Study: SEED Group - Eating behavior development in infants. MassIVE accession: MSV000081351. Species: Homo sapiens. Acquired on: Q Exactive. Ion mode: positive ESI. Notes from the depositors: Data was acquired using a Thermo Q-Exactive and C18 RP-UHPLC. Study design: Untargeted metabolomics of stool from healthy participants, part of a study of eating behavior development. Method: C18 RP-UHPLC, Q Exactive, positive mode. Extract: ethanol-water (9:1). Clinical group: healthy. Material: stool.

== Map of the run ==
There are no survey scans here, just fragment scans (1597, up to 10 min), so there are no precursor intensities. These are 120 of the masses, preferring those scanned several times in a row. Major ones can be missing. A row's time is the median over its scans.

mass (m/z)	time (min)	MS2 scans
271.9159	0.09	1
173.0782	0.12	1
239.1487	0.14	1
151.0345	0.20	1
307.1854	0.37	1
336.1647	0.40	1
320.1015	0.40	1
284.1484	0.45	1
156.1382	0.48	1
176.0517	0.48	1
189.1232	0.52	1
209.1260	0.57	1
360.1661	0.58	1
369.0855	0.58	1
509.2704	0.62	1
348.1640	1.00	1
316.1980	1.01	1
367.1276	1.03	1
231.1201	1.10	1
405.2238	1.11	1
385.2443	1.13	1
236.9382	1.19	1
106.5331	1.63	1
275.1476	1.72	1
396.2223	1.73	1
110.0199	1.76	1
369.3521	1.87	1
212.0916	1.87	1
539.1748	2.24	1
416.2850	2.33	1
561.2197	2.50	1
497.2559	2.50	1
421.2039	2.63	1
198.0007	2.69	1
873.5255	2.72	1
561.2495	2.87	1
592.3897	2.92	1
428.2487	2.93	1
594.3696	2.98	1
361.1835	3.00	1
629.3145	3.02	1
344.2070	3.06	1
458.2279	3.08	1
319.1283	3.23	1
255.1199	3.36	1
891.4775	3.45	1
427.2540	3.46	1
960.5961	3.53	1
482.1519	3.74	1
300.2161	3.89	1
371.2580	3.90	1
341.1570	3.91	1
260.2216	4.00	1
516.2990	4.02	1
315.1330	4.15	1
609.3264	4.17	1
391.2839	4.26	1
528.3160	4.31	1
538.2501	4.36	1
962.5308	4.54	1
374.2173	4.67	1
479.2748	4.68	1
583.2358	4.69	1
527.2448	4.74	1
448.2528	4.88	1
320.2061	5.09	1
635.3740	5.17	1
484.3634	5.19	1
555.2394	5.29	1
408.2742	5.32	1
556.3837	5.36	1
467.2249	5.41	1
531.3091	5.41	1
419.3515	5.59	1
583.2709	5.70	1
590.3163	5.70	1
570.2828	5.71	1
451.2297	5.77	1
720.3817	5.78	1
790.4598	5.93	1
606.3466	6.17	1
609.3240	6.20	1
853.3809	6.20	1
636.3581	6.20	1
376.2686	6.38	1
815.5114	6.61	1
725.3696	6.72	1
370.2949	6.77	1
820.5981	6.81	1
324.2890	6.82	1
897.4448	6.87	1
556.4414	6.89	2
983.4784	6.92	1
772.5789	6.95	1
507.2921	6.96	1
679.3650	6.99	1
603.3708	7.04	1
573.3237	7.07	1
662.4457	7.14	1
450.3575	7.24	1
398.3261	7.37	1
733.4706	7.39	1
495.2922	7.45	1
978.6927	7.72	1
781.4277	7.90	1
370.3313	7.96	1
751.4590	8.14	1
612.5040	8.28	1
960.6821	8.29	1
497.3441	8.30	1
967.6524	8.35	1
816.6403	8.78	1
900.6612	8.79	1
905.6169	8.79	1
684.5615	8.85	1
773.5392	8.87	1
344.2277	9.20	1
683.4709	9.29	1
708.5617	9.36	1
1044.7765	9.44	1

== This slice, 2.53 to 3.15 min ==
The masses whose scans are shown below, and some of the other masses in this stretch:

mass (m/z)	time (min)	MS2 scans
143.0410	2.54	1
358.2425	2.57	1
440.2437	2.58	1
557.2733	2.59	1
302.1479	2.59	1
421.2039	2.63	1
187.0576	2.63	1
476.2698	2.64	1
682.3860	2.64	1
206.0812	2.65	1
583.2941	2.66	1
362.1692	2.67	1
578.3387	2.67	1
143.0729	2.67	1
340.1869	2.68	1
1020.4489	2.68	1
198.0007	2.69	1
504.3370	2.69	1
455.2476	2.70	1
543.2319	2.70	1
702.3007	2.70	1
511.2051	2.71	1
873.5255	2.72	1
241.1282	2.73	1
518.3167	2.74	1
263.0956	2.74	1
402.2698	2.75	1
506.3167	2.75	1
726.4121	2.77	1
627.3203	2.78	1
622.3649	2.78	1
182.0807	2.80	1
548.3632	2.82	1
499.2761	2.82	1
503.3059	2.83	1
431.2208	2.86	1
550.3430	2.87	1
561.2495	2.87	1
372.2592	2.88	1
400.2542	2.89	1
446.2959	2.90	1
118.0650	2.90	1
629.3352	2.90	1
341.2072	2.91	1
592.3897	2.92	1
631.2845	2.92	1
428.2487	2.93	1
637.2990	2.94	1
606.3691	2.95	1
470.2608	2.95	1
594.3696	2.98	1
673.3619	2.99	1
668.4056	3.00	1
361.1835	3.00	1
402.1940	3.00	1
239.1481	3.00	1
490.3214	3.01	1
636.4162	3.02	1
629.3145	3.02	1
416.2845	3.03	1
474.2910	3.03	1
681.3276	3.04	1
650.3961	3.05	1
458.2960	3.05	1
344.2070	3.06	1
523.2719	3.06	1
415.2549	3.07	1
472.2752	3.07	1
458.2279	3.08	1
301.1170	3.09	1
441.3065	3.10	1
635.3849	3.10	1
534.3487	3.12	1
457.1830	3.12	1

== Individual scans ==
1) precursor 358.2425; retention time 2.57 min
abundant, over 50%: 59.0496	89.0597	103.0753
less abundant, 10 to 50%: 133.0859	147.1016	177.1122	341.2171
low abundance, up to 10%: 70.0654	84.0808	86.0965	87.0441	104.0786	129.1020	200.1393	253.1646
[M+NH4]+ of C15H32O8, probably COCCOCCOCCOCCOCCOCCOCCO. Likely class: Organooxygen compounds.
Fragment ions: 341.2171 C15H33O8+ loss of NH3; 177.1122 C8H17O4+; 147.1016 C7H15O3+ (piece *CCOCCOCCOC); 103.0753 C5H11O2+ (piece *CCOCCOC); 89.0597 C4H9O2+; 59.0496 C3H7O+
Candidates for C15H32O8 [M+NH4]+, with the chance of each: COCCOCCOCCOCCOCCOCCOCCO: 79%; not listed: 21%

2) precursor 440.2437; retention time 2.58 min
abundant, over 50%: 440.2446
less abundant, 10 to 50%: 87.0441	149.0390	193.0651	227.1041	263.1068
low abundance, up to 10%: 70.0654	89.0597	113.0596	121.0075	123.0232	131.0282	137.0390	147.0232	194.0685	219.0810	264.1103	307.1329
Small ions: 113.0596 C6H9O2+, 89.0597 C4H9O2+, 87.0441 C4H7O2+, 70.0654 C4H8N+. No confident formula. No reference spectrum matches.

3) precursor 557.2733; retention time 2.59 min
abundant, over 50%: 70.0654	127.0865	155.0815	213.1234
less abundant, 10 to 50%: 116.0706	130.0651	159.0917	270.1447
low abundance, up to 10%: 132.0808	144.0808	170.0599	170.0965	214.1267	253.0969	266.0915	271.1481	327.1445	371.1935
C27H37N6O7+; most likely C27H36N6O7 as [M+H]+. No structure assigned. Likely class: Polypeptides.
Fragment ions: 270.1447 C12H20N3O4+; 213.1234 C10H17N2O3+; 170.0599 C11H8NO+; 159.0917 C10H11N2+; 155.0815 C7H11N2O2+; 130.0651 C9H8N+; 127.0865 C6H11N2O+; 116.0706 C5H10NO2+; 70.0654 C4H8N+
Candidates for C27H36N6O7 [M+H]+, with the chance of each: CC(O)C(NC(=O)C(N)Cc1c[nH]c2ccccc12)C(=O)NCC(=O)N1CCCC1C(=O)N1CCCC1C(=O)O (in silico): 22%; not listed: 78%

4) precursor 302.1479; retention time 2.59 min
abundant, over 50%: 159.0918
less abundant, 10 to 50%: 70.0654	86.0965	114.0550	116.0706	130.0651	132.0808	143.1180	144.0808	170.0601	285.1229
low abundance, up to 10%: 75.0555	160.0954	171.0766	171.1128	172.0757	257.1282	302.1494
[M+H]+ of C16H19N3O3: trp-pro, NC(Cc1c[nH]c2ccccc12)C(=O)N1CCCC1C(=O)O, or an isomer much like it. Likely class: Carboxylic acids and derivatives.
Fragment ions: 302.1494 C16H20N3O3+ precursor; 285.1229 C16H17N2O3+ loss of NH3; 257.1282 C15H17N2O2+ loss of CH3NO; 172.0757 C11H10NO+; 171.1128 C8H15N2O2+; 171.0766 C7H11N2O3+; 170.0601 C11H8NO+; 159.0918 C10H11N2+; 144.0808 C10H10N+; 143.1180 C7H15N2O+; 132.0808 C9H10N+; 130.0651 C9H8N+; 116.0706 C5H10NO2+; 114.0550 C5H8NO2+; 86.0965 C5H12N+; 75.0555 C2H7N2O+; 70.0654 C4H8N+

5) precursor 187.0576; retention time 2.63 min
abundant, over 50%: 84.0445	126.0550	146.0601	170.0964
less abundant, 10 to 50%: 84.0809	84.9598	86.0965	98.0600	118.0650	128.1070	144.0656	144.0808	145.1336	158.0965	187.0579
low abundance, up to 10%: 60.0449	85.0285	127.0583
Small ions: 84.0445 C4H6NO+. Possible markers: 84.0445 (glutamate or glutamine fragment). No confident formula. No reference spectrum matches.

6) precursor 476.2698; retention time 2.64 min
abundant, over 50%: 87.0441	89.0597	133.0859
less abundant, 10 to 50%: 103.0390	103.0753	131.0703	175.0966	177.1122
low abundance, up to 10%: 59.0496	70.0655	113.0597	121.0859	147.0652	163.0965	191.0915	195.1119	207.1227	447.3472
C19H42NO12+; most likely C19H38O12 as [M+NH4]+. No structure assigned.
Fragment ions: 177.1122 C8H17O4+; 175.0966 C8H15O4+; 163.0965 C7H15O4+; 147.0652 C6H11O4+; 131.0703 C6H11O3+; 113.0597 C6H9O2+; 103.0753 C5H11O2+; 103.0390 C4H7O3+; 89.0597 C4H9O2+; 87.0441 C4H7O2+; 59.0496 C3H7O+

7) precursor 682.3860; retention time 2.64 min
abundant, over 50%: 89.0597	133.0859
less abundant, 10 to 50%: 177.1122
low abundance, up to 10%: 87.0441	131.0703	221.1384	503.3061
C28H60NO17+; most likely C28H56O17 as [M+NH4]+. No structure assigned. Likely class: Organooxygen compounds.
Fragment ions: 503.3061 C22H47O12+; 177.1122 C8H17O4+; 89.0597 C4H9O2+; 87.0441 C4H7O2+
Candidates for C28H56O17 [M+NH4]+, with the chance of each: OCCOCCOCCOCCOCCOCCOCCOCCOCCOCCOCCOC1OC(CO)C(O)C(O)C1O (in silico): 16%; not listed: 84%

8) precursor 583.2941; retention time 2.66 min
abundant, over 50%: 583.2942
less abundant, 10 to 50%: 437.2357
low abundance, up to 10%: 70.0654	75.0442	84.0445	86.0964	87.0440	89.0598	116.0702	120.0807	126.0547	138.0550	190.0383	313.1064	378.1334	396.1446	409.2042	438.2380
Neutral losses: C6H10O4 to 437.2357. Small ions: 138.0550 C7H8NO2+, 126.0547 C6H8NO2+, 120.0807 C8H10N+, 116.0702 C5H10NO2+, 89.0598 C4H9O2+, 87.0440 C4H7O2+, 86.0964 C5H12N+, 84.0445 C4H6NO+, 75.0442 C3H7O2+, 70.0654 C4H8N+. Possible markers: 70.0654 (proline immonium). No confident formula. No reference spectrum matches.

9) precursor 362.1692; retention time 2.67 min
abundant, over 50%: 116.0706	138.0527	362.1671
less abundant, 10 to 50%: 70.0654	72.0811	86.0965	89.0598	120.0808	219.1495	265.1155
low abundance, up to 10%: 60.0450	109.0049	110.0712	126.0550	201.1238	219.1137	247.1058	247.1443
[M+Na]+ of C16H25N3O5; a weak lead is CCC(C)C(NC(=O)C1CCC(=O)N1)C(=O)N1CCCC1C(=O)O or something close to it. Another ion of the same compound would help confirm this.
Fragment ions: 362.1671 C16H25N3NaO5+ precursor; 265.1155 C11H18N2NaO4+ loss of C5H7NO; 247.1443 C14H19N2O2+; 247.1058 C11H16N2NaO3+; 219.1495 C13H19N2O+; 201.1238 C9H17N2O3+; 138.0527 C5H9NNaO2+; 126.0550 C6H8NO2+; 120.0808 C8H10N+; 116.0706 C5H10NO2+; 110.0712 C5H8N3+; 89.0598 C4H9O2+; 86.0965 C5H12N+; 72.0811 C4H10N+; 70.0654 C4H8N+; 60.0450 C2H6NO+

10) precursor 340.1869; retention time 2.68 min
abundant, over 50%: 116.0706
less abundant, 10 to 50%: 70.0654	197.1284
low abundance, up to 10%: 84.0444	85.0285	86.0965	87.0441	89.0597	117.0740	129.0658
Appears at about the same time as scan 9, and the two masses fit one molecule, C16H25N3O5, as [M+Na]+ there and [M+H]+ here. [M+H]+ of C16H25N3O5; a weak lead is CCC(C)C(NC(=O)C1CCC(=O)N1)C(=O)N1CCCC1C(=O)O or something close to it.
Fragment ions: 197.1284 C10H17N2O2+; 129.0658 C5H9N2O2+; 116.0706 C5H10NO2+; 89.0597 C4H9O2+; 87.0441 C4H7O2+; 86.0965 C5H12N+; 84.0444 C4H6NO+; 70.0654 C4H8N+

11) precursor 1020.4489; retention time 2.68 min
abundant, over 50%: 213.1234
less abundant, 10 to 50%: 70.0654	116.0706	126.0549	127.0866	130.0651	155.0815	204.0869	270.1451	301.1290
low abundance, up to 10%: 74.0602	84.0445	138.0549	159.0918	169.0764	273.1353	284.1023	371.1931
Tentative composition C45H66N9O18+.
Fragment ions: 284.1023 C15H14N3O3+; 273.1353 C14H17N4O2+; 213.1234 C10H17N2O3+; 169.0764 C11H9N2+; 159.0918 C10H11N2+; 155.0815 C7H11N2O2+; 138.0549 C7H8NO2+; 130.0651 C9H8N+; 127.0866 C6H11N2O+; 126.0549 C6H8NO2+; 116.0706 C5H10NO2+; 84.0445 C4H6NO+; 74.0602 C3H8NO+; 70.0654 C4H8N+

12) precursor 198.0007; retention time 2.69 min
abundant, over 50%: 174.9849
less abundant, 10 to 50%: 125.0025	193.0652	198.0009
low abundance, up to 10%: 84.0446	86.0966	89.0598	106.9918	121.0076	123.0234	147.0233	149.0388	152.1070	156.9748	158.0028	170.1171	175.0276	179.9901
No confident formula. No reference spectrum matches.

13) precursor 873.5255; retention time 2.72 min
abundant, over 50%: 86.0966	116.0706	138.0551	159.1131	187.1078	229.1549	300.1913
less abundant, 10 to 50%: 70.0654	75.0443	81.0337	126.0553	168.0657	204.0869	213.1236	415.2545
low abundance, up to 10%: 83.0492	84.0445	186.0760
Small ions: 168.0657 C8H10NO3+, 159.1131 C7H15N2O2+, 138.0551 C7H8NO2+, 126.0553 C6H8NO2+, 116.0706 C5H10NO2+, 86.0966 C5H12N+, 84.0445 C4H6NO+, 83.0492 C5H7O+, 81.0337 C5H5O+, 75.0443 C3H7O2+, 70.0654 C4H8N+. Possible markers: 86.0966 (leucine or isoleucine immonium), 70.0654 (proline immonium). No confident formula. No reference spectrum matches.

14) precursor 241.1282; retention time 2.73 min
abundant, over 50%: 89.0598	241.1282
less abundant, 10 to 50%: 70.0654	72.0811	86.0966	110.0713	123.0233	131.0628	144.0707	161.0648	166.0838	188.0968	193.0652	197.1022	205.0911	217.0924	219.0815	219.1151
Small ions: 110.0713 C5H8N3+, 89.0598 C4H9O2+, 86.0966 C5H12N+, 72.0811 C4H10N+, 70.0654 C4H8N+. Possible markers: 110.0713 (histidine immonium), 89.0598 (polyethylene glycol unit), 86.0966 (leucine or isoleucine immonium). No confident formula. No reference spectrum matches.

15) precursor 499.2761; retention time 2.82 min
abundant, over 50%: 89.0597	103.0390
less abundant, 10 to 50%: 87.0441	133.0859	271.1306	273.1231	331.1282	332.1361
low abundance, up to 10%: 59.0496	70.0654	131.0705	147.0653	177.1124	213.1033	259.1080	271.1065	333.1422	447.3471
C22H43O12+; most likely C22H42O12 as [M+H]+. No structure assigned.
Fragment ions: 177.1124 C8H17O4+; 147.0653 C6H11O4+; 131.0705 C6H11O3+; 103.0390 C4H7O3+; 89.0597 C4H9O2+; 87.0441 C4H7O2+; 59.0496 C3H7O+
Candidates for C22H42O12 [M+H]+, with the chance of each: O=C1COCCOCCOCCOCCOCCOCCOCCOCCOCCOCCO1 (in silico): 15%; CC(C)(C)OC(=O)COCCOCCOCCOCCOCCOCCOCCOCC(=O)O: 7%; not listed: 78%

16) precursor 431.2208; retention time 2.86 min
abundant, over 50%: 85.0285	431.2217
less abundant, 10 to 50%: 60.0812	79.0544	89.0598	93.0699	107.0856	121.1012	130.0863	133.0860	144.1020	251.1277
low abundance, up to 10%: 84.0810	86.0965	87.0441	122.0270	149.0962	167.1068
Tentative composition C20H35N2O6S+.
Fragment ions: 431.2217 C20H35N2O6S+ precursor; 251.1277 C14H19O4+; 167.1068 C10H15O2+; 149.0962 C10H13O+; 144.1020 C7H14NO2+; 130.0863 C6H12NO2+; 122.0270 C3H8NO2S+; 121.1012 C9H13+; 107.0856 C8H11+; 93.0699 C7H9+; 89.0598 C4H9O2+; 87.0441 C4H7O2+; 86.0965 C5H12N+; 85.0285 C4H5O2+; 84.0810 C5H10N+; 79.0544 C6H7+; 60.0812 C3H10N+

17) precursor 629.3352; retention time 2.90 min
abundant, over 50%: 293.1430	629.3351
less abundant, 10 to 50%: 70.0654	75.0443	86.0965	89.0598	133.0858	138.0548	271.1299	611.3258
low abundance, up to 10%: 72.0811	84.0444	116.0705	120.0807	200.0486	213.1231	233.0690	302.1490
Neutral losses: H2O to 611.3258. Small ions: 138.0548 C7H8NO2+, 120.0807 C8H10N+, 116.0705 C5H10NO2+, 89.0598 C4H9O2+, 86.0965 C5H12N+, 75.0443 C3H7O2+, 72.0811 C4H10N+, 70.0654 C4H8N+. Possible markers: 89.0598 (polyethylene glycol unit), 86.0965 (leucine or isoleucine immonium), 70.0654 (proline immonium). No confident formula. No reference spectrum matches.

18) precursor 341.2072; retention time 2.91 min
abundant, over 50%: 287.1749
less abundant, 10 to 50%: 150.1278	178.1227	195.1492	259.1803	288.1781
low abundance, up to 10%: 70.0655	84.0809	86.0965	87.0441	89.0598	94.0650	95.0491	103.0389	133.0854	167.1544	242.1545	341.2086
Tentative composition C17H29N2O5+. Another ion of the same compound would help confirm this.
Fragment ions: 341.2086 C17H29N2O5+ precursor; 287.1749 C17H23N2O2+ loss of 3 H2O; 259.1803 C16H23N2O+; 195.1492 C11H19N2O+; 178.1227 C11H16NO+; 150.1278 C10H16N+; 103.0389 C4H7O3+; 95.0491 C6H7O+; 94.0650 C6H8N+; 86.0965 C5H12N+

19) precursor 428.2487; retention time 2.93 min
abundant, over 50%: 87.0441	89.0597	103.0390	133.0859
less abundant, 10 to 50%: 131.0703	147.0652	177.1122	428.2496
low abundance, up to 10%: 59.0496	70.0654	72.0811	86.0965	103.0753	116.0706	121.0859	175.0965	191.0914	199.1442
C18H38NO10+; most likely C18H34O10 as [M+NH4]+. No structure assigned.
Fragment ions: 428.2496 C18H38NO10+ precursor; 191.0914 C8H15O5+; 177.1122 C8H17O4+; 175.0965 C8H15O4+; 147.0652 C6H11O4+; 131.0703 C6H11O3+; 121.0859 C5H13O3+; 103.0753 C5H11O2+; 103.0390 C4H7O3+; 89.0597 C4H9O2+; 87.0441 C4H7O2+; 59.0496 C3H7O+
Candidates for C18H34O10 [M+NH4]+, with the chance of each: O=C1COCCOCCOCCOCCOCCOCCOCCOCCO1 (in silico): 19%; not listed: 81%

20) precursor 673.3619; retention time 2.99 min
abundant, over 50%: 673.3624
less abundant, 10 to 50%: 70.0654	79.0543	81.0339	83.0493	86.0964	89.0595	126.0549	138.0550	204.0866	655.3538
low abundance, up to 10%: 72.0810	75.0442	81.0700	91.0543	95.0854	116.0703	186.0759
Small ions: 138.0550 C7H8NO2+, 126.0549 C6H8NO2+, 116.0703 C5H10NO2+, 95.0854 C7H11+, 91.0543 C7H7+, 89.0595 C4H9O2+, 86.0964 C5H12N+, 83.0493 C5H7O+, 81.0700 C6H9+, 81.0339 C5H5O+, 79.0543 C6H7+, 75.0442 C3H7O2+, 72.0810 C4H10N+, 70.0654 C4H8N+. Possible markers: 91.0543 (benzyl or tropylium), 89.0595 (polyethylene glycol unit), 86.0964 (leucine or isoleucine immonium). No confident formula. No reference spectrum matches.

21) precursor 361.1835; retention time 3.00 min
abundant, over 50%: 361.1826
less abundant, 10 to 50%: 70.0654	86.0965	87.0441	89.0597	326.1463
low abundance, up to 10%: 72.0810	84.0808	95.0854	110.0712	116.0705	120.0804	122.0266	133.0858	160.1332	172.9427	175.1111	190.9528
Neutral losses: H2O + NH3 to 326.1463. Small ions: 160.1332 C8H18NO2+, 120.0804 C8H10N+, 116.0705 C5H10NO2+, 110.0712 C5H8N3+, 95.0854 C7H11+, 89.0597 C4H9O2+, 87.0441 C4H7O2+, 86.0965 C5H12N+, 84.0808 C5H10N+, 72.0810 C4H10N+, 70.0654 C4H8N+. Possible markers: 120.0804 (phenylalanine immonium), 110.0712 (histidine immonium), 89.0597 (polyethylene glycol unit). No confident formula. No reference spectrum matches.

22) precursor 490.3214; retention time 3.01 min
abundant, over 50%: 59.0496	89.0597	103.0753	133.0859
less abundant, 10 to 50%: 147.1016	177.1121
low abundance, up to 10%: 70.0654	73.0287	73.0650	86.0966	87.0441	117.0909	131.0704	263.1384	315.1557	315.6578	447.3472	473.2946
Composition C21H48NO11+; not identified further. Likely class: Organooxygen compounds.
Fragment ions: 473.2946 C21H45O11+ loss of NH3; 177.1121 C8H17O4+; 147.1016 C7H15O3+; 103.0753 C5H11O2+; 89.0597 C4H9O2+; 87.0441 C4H7O2+; 59.0496 C3H7O+

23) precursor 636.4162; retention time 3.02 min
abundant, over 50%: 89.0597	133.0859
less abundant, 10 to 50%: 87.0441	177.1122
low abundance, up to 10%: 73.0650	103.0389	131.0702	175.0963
C28H62NO14+; most likely C28H58O14 as [M+NH4]+. No structure assigned. Likely class: Organooxygen compounds.
Fragment ions: 177.1122 C8H17O4+; 131.0702 C6H11O3+; 103.0389 C4H7O3+; 89.0597 C4H9O2+; 87.0441 C4H7O2+
Candidates for C28H58O14 [M+NH4]+, with the chance of each: CCOCCOCCOCCOCCOCCOCCOCCOCCOCCOCCOCCOCCOCCO: 19%; OCCOCCOCCOCCOCCOCCOCCCCOCCOCCOCCOCCOCCOCCO (in silico): 13%; not listed: 68%

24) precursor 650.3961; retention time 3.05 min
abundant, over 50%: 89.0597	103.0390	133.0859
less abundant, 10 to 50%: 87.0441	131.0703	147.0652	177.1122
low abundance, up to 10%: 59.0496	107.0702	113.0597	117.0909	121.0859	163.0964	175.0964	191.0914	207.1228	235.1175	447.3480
C28H60NO15+; most likely C28H56O15 as [M+NH4]+. No structure assigned. Likely class: Carboxylic acids and derivatives.
Fragment ions: 235.1175 C10H19O6+; 191.0914 C8H15O5+; 177.1122 C8H17O4+; 175.0964 C8H15O4+; 147.0652 C6H11O4+; 131.0703 C6H11O3+; 113.0597 C6H9O2+; 103.0390 C4H7O3+; 89.0597 C4H9O2+; 87.0441 C4H7O2+; 59.0496 C3H7O+
Candidates for C28H56O15 [M+NH4]+, with the chance of each: CCOC(=O)COCCOCCOCCOCCOCCOCCOCCOCCOCCOCCOCCOCCO (in silico): 6%; COC(=O)CCOCCOCCOCCOCCOCCOCCOCCOCCOCCOCCOCCOCCO: 4%; not listed: 90%

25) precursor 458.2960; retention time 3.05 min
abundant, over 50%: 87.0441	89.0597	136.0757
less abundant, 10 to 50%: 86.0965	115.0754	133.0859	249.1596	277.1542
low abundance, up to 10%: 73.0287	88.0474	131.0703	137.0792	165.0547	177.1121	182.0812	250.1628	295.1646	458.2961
Composition C20H44NO10+; not identified further. A better scan would help confirm this.
Fragment ions: 458.2961 C20H44NO10+ precursor; 182.0812 C9H12NO3+; 177.1121 C8H17O4+; 115.0754 C6H11O2+; 89.0597 C4H9O2+; 87.0441 C4H7O2+; 73.0287 C3H5O2+

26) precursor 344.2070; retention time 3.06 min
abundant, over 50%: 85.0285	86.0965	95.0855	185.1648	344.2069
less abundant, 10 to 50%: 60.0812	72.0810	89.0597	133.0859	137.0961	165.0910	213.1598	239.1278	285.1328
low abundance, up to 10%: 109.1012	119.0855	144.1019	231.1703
Fragments are those of a acylcarnitine. Mass fits CAR 10:2;O2, C17H29NO6, as [M+H]+.
Fragment ions: 344.2069 C17H30NO6+ precursor; 285.1328 C14H21O6+ loss of C3H9N; 239.1278 C13H19O4+; 165.0910 C10H13O2+; 144.1019 C7H14NO2+; 137.0961 C9H13O+; 119.0855 C9H11+; 109.1012 C8H13+; 95.0855 C7H11+; 89.0597 C4H9O2+; 86.0965 C5H12N+; 85.0285 C4H5O2+; 72.0810 C4H10N+; 60.0812 C3H10N+

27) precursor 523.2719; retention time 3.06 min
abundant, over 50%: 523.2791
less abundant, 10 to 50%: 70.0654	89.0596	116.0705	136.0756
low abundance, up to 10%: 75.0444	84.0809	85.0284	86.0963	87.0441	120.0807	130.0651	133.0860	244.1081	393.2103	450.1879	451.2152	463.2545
Small ions: 136.0756 C8H10NO+, 130.0651 C9H8N+, 120.0807 C8H10N+, 116.0705 C5H10NO2+, 89.0596 C4H9O2+, 87.0441 C4H7O2+, 86.0963 C5H12N+, 85.0284 C4H5O2+, 84.0809 C5H10N+, 75.0444 C3H7O2+, 70.0654 C4H8N+. Possible markers: 136.0756 (tyrosine immonium), 130.0651 (indole methylene), 120.0807 (phenylalanine immonium). No confident formula. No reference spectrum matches.

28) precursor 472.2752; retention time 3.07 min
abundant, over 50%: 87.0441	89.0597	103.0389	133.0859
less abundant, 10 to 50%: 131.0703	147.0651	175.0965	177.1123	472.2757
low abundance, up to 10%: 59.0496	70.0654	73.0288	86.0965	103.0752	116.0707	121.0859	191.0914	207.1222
Tentative composition C20H42NO11+.
Fragment ions: 472.2757 C20H42NO11+ precursor; 191.0914 C8H15O5+; 177.1123 C8H17O4+; 175.0965 C8H15O4+; 147.0651 C6H11O4+; 131.0703 C6H11O3+; 121.0859 C5H13O3+; 103.0752 C5H11O2+; 103.0389 C4H7O3+; 89.0597 C4H9O2+; 87.0441 C4H7O2+; 73.0288 C3H5O2+; 59.0496 C3H7O+

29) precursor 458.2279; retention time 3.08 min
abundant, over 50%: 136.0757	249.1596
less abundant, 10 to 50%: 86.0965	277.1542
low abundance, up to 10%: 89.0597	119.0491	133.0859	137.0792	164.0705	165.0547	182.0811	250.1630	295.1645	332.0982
C24H32N3O6+; most likely C24H31N3O6 as [M+H]+. No structure assigned. Likely class: Polypeptides.
Fragment ions: 295.1645 C15H23N2O4+; 277.1542 C15H21N2O3+; 249.1596 C14H21N2O2+; 182.0811 C9H12NO3+; 136.0757 C8H10NO+; 86.0965 C5H12N+
Candidates for C24H31N3O6 [M+H]+, with the chance of each: Tyr-Leu-Tyr, CC(C)CC(NC(=O)C(N)Cc1ccc(O)cc1)C(=O)NC(Cc1ccc(O)cc1)C(=O)O: 45%; not listed: 55%

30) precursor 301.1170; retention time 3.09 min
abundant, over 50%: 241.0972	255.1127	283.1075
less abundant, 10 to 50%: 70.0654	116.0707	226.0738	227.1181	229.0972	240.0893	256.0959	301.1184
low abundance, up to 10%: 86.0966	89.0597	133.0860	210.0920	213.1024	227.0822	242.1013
Composition C16H17N2O4+; not identified further.
Fragment ions: 301.1184 C16H17N2O4+ precursor; 283.1075 C16H15N2O3+ loss of H2O; 256.0959 C15H14NO3+ loss of CH3NO; 255.1127 C15H15N2O2+ loss of CH2O2; 241.0972 C14H13N2O2+ loss of C2H4O2; 240.0893 C14H12N2O2+•; 229.0972 C13H13N2O2+ loss of C3H4O2; 227.1181 C14H15N2O+ loss of C2H2O3; 227.0822 C13H11N2O2+ loss of C3H6O2; 226.0738 C13H10N2O2+•; 213.1024 C13H13N2O+ loss of C3H4O3; 210.0920 C14H12NO+ loss of C2H5NO3; 116.0707 C5H10NO2+; 70.0654 C4H8N+
Candidates for C16H16N2O4 [M+H]+, with the chance of each: C=CC1=C(C)C(=CC2=NC(=O)C(CCC(=O)O)=C2C)NC1=O: 8%; C=CC1=C(C)C(=O)NC1=CC1=C(C)C(=CCC(=O)O)C(=O)N1 (in silico): 6%; CCc1cc(=O)n(C)c2c1C(=O)C1=C(NC(O)C=C1C)C2=O: 3%; not listed: 83%

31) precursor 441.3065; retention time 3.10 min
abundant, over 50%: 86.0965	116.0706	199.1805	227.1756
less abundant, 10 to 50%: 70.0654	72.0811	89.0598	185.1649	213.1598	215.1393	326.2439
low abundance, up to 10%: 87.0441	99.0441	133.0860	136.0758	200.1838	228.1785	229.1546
C22H41N4O5+; most likely C22H40N4O5 as [M+H]+. No structure assigned.
Fragment ions: 326.2439 C17H32N3O3+; 229.1546 C11H21N2O3+; 227.1756 C12H23N2O2+; 215.1393 C10H19N2O3+; 213.1598 C11H21N2O2+; 199.1805 C11H23N2O+; 185.1649 C10H21N2O+; 136.0758 C8H10NO+; 116.0706 C5H10NO2+; 99.0441 C5H7O2+; 87.0441 C4H7O2+; 86.0965 C5H12N+; 72.0811 C4H10N+; 70.0654 C4H8N+

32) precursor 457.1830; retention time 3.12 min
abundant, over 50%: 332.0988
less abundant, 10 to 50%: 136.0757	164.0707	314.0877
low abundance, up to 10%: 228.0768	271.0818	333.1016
Small ions: 136.0757 C8H10NO+. No confident formula. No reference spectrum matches.

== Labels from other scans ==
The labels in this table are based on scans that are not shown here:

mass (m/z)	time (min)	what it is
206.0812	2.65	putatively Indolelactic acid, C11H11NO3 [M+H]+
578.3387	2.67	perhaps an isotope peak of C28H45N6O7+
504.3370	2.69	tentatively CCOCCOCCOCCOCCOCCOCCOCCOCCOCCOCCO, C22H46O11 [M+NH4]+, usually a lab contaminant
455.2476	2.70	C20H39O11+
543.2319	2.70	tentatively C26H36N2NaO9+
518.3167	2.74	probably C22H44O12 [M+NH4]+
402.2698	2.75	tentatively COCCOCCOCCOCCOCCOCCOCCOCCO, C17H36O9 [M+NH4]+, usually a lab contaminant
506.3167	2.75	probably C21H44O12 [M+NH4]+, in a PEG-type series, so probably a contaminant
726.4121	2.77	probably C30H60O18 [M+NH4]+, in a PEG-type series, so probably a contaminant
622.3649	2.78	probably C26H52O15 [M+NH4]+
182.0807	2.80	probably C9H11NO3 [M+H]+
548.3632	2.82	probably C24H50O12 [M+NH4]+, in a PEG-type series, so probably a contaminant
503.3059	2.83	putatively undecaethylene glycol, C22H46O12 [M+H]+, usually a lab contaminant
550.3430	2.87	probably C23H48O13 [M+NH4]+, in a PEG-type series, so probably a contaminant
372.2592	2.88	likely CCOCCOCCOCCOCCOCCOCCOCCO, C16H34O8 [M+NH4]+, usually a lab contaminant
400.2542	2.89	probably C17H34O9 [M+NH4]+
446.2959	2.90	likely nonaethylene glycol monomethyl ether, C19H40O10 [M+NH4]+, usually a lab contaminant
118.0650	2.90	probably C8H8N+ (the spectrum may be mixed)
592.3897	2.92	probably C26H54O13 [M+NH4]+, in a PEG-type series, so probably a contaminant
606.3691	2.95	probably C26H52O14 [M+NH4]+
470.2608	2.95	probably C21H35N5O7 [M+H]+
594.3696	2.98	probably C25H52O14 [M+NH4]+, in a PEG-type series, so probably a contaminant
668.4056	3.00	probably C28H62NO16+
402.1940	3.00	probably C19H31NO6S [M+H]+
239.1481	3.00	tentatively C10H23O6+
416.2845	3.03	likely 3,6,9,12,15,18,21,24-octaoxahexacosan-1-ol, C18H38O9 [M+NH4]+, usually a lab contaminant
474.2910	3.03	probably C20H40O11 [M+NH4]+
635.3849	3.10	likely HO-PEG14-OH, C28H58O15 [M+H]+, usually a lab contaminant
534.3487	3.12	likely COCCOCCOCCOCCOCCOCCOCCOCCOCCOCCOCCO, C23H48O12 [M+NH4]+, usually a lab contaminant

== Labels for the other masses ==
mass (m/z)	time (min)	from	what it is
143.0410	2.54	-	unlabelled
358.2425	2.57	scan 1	likely COCCOCCOCCOCCOCCOCCOCCO, C15H32O8 [M+NH4]+, usually a lab contaminant
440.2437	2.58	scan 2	unlabelled
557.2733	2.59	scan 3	probably C27H36N6O7 [M+H]+
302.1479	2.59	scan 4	trp-pro or an isomer, C16H19N3O3 [M+H]+
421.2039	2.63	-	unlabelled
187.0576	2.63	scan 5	unlabelled
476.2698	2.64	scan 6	probably C19H38O12 [M+NH4]+
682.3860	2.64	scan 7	probably C28H56O17 [M+NH4]+, in a PEG-type series, so probably a contaminant
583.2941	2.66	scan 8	unlabelled
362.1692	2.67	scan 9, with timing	probably [M+Na]+ of the molecule that gives 340.1869 (tentatively CCC(C)C(NC(=O)C1CCC(=O)N1)C(=O)N1CCCC1C(=O)O or an isomer)
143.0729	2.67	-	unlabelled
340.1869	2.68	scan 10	tentatively CCC(C)C(NC(=O)C1CCC(=O)N1)C(=O)N1CCCC1C(=O)O or an isomer, C16H25N3O5 [M+H]+
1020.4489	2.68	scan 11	tentatively C45H66N9O18+
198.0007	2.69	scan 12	unlabelled
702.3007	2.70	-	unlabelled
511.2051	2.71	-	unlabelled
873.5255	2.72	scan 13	unlabelled
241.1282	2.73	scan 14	unlabelled
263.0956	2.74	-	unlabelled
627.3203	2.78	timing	probably [M+Na]+ of the molecule that gives 622.3649 (C26H52O15)
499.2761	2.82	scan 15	probably C22H42O12 [M+H]+
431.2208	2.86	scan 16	tentatively C20H35N2O6S+
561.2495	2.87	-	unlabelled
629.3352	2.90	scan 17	unlabelled
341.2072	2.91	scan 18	tentatively C17H29N2O5+
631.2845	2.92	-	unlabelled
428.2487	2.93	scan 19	probably C18H34O10 [M+NH4]+
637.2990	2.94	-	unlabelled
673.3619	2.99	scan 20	unlabelled
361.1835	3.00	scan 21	unlabelled
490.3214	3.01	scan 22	C21H48NO11+, in a PEG-type series, so probably a contaminant
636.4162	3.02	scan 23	probably C28H58O14 [M+NH4]+, in a PEG-type series, so probably a contaminant
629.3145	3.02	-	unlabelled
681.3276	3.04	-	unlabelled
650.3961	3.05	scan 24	probably C28H56O15 [M+NH4]+
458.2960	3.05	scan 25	probably C20H44NO10+
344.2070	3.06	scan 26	CAR 10:2;O2, C17H29NO6 [M+H]+
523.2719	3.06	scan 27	unlabelled
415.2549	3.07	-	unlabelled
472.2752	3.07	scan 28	tentatively C20H42NO11+
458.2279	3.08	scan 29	probably C24H31N3O6 [M+H]+
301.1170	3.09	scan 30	C16H17N2O4+
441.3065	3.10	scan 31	probably C22H40N4O5 [M+H]+
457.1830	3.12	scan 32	unlabelled

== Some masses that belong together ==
- At 2.68 min, 2 masses probably come from one molecule, tentatively CCC(C)C(NC(=O)C1CCC(=O)N1)C(=O)N1CCCC1C(=O)O or an isomer (C16H25N3O5): 340.1869 [M+H]+ and 362.1692 [M+Na]+.
- At 2.78 min, 2 masses probably come from one molecule, C26H52O15: 622.3649 [M+NH4]+ and 627.3203 [M+Na]+.